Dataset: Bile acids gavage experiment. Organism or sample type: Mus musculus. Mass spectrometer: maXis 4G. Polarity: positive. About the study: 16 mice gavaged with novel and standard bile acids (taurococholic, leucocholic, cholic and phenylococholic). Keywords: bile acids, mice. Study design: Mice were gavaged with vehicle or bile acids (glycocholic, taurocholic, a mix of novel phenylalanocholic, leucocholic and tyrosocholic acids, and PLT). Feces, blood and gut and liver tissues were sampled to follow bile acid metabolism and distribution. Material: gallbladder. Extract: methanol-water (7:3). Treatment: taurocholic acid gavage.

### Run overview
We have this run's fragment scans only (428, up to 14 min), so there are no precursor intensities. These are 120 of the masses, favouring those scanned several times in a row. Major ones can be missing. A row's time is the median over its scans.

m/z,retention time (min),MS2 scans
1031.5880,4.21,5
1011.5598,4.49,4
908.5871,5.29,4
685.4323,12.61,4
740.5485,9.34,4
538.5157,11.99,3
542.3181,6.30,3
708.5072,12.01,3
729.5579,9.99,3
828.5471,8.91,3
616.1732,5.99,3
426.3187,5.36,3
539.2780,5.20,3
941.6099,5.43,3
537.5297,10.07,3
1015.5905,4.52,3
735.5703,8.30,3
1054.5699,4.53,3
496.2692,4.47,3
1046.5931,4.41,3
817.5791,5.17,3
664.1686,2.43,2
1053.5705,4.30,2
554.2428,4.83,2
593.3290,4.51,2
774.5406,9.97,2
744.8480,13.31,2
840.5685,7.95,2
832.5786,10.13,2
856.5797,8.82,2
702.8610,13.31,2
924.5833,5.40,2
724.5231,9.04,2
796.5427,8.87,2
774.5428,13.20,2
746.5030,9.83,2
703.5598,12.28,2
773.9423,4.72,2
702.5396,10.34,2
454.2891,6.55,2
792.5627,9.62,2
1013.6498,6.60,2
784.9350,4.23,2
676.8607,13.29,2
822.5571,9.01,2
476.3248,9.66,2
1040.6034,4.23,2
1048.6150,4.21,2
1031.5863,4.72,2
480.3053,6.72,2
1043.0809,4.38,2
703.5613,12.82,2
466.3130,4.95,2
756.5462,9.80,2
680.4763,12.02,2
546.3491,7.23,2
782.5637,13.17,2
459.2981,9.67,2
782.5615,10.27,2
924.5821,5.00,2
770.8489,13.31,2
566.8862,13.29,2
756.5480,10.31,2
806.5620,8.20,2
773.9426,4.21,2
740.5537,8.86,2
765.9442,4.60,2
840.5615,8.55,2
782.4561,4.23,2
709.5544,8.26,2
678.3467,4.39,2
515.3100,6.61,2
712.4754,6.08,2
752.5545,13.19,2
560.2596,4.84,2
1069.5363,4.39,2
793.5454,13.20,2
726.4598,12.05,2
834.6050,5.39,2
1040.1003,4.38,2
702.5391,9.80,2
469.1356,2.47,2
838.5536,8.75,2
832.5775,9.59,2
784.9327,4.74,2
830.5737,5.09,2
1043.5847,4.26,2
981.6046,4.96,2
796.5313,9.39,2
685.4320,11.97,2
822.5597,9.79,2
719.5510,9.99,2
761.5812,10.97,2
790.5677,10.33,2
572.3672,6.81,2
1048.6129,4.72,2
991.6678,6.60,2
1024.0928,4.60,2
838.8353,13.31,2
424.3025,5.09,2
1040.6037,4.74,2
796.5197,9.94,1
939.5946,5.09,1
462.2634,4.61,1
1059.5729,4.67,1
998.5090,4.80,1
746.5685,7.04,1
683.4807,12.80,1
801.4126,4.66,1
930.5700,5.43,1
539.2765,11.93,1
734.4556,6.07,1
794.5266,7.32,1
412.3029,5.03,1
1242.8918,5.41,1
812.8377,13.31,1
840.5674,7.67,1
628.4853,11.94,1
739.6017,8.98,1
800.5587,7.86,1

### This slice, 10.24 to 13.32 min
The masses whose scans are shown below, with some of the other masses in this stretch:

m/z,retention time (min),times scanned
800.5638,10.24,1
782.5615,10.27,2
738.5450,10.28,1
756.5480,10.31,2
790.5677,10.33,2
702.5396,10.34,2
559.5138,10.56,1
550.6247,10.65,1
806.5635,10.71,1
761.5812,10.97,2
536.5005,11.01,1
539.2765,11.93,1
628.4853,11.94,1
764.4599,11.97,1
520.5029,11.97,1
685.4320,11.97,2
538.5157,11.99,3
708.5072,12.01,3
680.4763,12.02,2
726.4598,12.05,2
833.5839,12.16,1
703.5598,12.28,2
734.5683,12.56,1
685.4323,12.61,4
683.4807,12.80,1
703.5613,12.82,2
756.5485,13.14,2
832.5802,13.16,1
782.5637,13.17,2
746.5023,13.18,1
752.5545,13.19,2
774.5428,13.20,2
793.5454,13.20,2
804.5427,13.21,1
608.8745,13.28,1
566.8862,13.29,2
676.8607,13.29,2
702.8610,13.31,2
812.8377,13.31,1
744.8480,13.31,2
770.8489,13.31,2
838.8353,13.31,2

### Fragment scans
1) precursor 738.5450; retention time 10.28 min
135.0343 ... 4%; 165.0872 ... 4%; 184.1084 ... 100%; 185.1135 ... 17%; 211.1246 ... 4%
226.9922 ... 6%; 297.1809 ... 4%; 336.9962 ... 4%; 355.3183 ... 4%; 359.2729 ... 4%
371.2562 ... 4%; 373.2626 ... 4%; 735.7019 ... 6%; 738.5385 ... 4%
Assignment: Ion formula probably C40H77NNaO9+. Another ion of the same compound would help confirm this.

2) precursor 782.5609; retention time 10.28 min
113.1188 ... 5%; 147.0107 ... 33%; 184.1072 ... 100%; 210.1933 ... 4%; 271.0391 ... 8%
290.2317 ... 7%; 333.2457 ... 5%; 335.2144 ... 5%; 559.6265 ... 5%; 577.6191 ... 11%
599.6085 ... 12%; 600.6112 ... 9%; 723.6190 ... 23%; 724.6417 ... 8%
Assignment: A weak lead: PC 34:1, C42H82NO8P, [M+Na]+. This scan alone may not settle the call. Estimated probability 0.51.
Peak formulas, by exact mass:
290.2317: C15H32NO4+
599.6085: C40H80NaO+

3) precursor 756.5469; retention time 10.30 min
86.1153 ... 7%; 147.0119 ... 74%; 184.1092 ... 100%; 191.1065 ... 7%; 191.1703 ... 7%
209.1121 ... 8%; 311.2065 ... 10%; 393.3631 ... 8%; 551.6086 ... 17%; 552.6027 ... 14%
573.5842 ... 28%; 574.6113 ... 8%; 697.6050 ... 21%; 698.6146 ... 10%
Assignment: Ion formula probably C42H79NO8P+. This scan alone may not settle the call.

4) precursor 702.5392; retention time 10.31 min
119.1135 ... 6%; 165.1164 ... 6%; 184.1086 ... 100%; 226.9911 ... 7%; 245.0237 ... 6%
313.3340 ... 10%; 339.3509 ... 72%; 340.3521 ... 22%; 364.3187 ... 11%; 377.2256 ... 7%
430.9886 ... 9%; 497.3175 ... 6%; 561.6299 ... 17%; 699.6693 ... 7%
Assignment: Composition C39H77NO7P+; not identified further. Estimated probability 0.95. Class: Glycerophospholipids. This scan alone may not settle the call.

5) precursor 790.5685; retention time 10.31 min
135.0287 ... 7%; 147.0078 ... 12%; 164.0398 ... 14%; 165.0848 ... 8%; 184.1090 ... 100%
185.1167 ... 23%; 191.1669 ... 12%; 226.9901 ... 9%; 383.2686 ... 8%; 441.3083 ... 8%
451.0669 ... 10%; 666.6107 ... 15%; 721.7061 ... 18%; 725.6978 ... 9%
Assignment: A weak lead: PC 38:5, C46H82NO8P, [M+H-H2O]+. Estimated probability 0.59.
Peak formulas, by exact mass:
184.1090: C6H19NO3P+
185.1167: C10H17O3+
191.1669: C13H21N+•

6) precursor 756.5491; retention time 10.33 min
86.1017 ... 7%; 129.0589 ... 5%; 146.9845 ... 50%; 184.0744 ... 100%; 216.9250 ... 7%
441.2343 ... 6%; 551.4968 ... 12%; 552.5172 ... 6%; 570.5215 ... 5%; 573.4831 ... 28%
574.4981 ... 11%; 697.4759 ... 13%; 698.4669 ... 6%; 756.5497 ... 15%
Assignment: Likely formula C42H78NO8P ([M+H]+, ion C42H79NO8P+). Estimated probability 0.78. Class: Glycerophospholipids.
Peak formulas, by exact mass:
146.9845: C4H4O4P+
184.0744: C5H15NO4P+
756.5497: precursor

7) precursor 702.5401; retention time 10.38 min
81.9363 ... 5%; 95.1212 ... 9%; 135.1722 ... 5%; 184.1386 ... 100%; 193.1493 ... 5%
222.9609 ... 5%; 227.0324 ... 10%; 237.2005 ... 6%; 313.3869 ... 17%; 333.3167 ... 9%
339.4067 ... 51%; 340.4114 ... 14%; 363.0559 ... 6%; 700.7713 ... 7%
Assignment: Ion formula probably C39H77NO7P+. This scan alone may not settle the call. Estimated probability 0.77.
Peak formulas, by exact mass:
227.0324: C6H12O7P+
333.3167: C23H41O+

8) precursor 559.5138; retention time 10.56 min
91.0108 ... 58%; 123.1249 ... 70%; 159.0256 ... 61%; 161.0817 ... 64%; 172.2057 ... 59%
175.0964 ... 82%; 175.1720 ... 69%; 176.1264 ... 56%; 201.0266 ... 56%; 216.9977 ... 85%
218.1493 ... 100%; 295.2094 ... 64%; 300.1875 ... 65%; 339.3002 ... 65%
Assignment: Ion formula probably C34H68N2NaO2+. Another ion of the same compound would help confirm this.

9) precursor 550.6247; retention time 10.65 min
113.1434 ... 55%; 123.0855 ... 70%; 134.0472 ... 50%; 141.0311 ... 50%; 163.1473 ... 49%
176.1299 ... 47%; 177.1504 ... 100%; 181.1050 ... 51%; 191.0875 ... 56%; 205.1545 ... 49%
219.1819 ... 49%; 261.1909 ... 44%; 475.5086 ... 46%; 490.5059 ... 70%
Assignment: Composition C38H80N+; not identified further.

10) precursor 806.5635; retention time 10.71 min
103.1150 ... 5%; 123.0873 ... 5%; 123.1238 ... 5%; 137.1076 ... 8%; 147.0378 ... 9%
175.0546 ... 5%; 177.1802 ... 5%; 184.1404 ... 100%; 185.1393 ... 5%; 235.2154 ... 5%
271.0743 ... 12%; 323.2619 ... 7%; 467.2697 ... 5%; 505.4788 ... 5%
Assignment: Ion formula probably C46H81NO8P+. Some main peaks are unassigned, so the spectrum may be mixed.

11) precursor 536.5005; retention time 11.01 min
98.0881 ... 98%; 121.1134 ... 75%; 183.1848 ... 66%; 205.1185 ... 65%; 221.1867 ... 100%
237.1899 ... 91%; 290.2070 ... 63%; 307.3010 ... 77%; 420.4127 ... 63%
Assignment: Ion formula probably C34H66NO3+. This scan alone may not settle the call. Some main peaks are unassigned, so the spectrum may be mixed.

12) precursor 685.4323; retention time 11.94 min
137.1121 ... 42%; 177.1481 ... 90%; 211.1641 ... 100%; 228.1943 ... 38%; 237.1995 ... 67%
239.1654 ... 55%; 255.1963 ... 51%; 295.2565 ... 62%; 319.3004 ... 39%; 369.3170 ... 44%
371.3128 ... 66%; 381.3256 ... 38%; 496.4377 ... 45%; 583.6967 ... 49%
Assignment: Ion formula probably C42H63NaO4P+. Another ion of the same compound would help confirm this.

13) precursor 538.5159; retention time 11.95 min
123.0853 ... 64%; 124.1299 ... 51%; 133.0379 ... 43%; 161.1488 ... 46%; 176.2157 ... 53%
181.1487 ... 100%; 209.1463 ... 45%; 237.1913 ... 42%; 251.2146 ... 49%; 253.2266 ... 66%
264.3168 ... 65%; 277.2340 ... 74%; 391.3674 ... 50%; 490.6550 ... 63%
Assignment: Composition C34H68NO3+; not identified further. This scan alone may not settle the call. Some main peaks are unassigned, so the spectrum may be mixed.

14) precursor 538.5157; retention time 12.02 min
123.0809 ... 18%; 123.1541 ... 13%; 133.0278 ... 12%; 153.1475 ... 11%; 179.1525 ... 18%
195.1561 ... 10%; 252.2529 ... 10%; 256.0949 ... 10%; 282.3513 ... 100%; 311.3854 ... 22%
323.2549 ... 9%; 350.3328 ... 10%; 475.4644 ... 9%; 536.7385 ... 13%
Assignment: Ion formula probably C34H68NO3+. Some main peaks are unassigned, so the spectrum may be mixed.

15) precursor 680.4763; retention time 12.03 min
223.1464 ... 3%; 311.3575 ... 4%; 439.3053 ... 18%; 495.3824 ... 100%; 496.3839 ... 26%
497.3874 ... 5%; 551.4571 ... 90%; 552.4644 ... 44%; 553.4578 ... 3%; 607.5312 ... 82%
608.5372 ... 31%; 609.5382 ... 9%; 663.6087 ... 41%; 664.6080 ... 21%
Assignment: Ion formula probably C42H67NO4P+. This scan alone may not settle the call.

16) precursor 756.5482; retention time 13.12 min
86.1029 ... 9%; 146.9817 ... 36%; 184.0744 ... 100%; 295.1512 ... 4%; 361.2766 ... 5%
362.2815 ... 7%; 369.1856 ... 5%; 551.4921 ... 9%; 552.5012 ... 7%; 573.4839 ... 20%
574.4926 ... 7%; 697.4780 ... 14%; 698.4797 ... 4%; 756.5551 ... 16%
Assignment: Likely the lipid PC 34:3 (C42H78NO8P, [M+H]+). Estimated probability 0.84.
Peak formulas, by exact mass:
184.0744: C5H15NO4P+
362.2815: C19H41NO3P+
552.5012: C34H66NO4+
697.4780: C39H70O8P+
756.5551: precursor

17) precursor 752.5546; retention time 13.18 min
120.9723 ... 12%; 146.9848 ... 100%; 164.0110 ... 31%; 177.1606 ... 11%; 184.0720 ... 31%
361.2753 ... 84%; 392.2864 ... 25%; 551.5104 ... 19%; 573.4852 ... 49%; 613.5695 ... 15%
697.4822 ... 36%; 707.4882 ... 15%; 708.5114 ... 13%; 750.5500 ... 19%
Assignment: Likely formula C43H78NO7P ([M+H]+, ion C43H79NO7P+). Estimated probability 0.76. Class: Glycerophospholipids.
Peak formulas, by exact mass:
146.9848: C4H4O4P+
164.0110: C4H7NO4P+
361.2753: C23H37O3+
708.5114: C41H73O7P+•

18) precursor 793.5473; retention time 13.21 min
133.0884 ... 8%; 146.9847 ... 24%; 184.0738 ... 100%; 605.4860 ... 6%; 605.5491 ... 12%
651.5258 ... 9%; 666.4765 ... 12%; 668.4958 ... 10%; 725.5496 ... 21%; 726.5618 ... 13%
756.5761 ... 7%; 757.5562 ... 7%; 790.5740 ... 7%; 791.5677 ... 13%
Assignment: A weak lead: PC 36:7, C44H74NO8P, [M+NH4]+. This scan alone may not settle the call. Estimated probability 0.68.
Peak formulas, by exact mass:
146.9847: C4H4O4P+
184.0738: C5H15NO4P+

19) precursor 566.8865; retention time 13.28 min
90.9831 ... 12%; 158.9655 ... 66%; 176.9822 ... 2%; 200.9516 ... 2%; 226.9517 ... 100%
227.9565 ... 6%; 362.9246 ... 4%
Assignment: Likely salt cluster ion. Estimated probability 0.80.

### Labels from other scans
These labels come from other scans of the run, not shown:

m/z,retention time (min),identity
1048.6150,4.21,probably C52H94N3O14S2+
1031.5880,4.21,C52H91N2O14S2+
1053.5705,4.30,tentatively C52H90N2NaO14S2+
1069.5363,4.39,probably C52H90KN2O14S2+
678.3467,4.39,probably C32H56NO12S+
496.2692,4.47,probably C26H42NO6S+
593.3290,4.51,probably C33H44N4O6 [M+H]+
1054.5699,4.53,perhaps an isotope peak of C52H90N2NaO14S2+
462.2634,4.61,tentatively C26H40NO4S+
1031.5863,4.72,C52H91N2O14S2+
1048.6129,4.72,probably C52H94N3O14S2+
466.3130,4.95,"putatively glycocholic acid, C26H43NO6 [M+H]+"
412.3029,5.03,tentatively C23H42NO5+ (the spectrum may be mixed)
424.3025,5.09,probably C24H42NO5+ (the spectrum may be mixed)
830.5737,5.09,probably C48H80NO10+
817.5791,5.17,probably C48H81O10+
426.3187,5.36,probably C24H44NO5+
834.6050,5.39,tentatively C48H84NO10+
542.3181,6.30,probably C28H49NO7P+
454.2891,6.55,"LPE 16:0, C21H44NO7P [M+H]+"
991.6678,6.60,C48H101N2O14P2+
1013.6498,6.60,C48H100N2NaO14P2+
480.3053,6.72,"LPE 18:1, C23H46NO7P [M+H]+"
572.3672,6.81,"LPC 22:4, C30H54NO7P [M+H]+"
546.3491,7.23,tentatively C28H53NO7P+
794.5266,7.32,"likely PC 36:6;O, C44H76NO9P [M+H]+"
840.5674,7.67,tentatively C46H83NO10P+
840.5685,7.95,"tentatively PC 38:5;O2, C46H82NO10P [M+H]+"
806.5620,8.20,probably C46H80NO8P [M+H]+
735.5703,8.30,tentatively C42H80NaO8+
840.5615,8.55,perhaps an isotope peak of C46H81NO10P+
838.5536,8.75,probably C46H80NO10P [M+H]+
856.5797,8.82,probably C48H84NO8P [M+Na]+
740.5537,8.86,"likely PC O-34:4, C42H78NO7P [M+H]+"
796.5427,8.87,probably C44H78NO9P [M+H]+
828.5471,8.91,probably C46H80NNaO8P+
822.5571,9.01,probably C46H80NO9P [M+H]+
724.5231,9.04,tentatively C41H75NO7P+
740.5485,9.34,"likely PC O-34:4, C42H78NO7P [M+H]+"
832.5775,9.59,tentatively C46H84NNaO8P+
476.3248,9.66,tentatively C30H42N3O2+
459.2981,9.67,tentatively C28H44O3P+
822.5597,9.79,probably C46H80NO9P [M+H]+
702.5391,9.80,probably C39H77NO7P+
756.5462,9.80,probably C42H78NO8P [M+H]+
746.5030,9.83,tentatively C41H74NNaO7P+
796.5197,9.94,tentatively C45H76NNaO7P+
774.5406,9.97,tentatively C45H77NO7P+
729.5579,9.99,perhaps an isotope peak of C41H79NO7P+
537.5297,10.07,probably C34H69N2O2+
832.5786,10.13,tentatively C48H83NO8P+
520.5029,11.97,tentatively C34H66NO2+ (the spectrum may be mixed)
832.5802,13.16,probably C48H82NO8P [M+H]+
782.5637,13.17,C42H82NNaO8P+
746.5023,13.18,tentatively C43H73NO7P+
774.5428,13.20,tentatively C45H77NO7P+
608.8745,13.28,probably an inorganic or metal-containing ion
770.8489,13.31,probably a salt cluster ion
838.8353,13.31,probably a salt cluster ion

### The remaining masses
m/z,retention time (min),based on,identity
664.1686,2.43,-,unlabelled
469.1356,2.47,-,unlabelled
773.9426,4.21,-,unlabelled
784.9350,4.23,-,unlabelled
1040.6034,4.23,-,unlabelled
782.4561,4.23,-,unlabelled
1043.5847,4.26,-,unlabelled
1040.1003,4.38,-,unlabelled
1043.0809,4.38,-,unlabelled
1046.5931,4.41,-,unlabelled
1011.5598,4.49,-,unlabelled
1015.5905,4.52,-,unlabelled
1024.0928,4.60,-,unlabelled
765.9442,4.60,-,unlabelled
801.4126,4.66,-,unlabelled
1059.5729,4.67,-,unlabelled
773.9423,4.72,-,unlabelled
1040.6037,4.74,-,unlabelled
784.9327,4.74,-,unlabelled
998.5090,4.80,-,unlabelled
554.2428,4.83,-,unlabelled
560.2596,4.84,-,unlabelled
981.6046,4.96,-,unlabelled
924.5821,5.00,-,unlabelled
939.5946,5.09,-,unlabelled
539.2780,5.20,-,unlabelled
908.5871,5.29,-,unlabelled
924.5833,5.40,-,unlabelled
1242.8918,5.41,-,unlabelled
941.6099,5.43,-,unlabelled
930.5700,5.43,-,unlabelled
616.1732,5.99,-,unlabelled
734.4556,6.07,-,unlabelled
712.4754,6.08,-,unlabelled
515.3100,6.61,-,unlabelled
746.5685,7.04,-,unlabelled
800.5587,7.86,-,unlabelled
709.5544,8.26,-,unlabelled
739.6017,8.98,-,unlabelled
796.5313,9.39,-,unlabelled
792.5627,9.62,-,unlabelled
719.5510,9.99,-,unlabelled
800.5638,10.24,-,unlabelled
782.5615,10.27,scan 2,"tentatively PC 34:1, C42H82NO8P [M+Na]+"
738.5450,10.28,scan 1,tentatively C40H77NNaO9+
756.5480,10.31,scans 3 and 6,probably C42H78NO8P [M+H]+
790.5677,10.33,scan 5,"tentatively PC 38:5, C46H82NO8P [M+H-H2O]+"
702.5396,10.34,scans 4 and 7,probably C39H77NO7P+
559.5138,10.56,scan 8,tentatively C34H68N2NaO2+
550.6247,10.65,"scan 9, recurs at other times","probably C38H80N+ (perhaps background, or a peak's tail)"
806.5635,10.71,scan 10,tentatively C46H81NO8P+ (the spectrum may be mixed)
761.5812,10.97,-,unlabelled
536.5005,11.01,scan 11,tentatively C34H66NO3+ (the spectrum may be mixed)
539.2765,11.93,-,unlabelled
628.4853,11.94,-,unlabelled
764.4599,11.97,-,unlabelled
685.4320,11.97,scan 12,tentatively C42H63NaO4P+
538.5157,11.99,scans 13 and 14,probably C34H68NO3+ (the spectrum may be mixed)
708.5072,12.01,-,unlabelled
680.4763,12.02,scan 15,tentatively C42H67NO4P+
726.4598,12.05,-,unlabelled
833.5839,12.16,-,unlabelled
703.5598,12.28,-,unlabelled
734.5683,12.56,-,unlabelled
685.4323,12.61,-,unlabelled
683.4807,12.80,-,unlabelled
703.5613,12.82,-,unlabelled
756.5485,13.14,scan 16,"likely PC 34:3, C42H78NO8P [M+H]+"
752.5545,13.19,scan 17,probably C43H78NO7P [M+H]+
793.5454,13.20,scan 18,"tentatively PC 36:7, C44H74NO8P [M+NH4]+"
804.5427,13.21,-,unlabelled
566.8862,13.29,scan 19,probably a salt cluster ion
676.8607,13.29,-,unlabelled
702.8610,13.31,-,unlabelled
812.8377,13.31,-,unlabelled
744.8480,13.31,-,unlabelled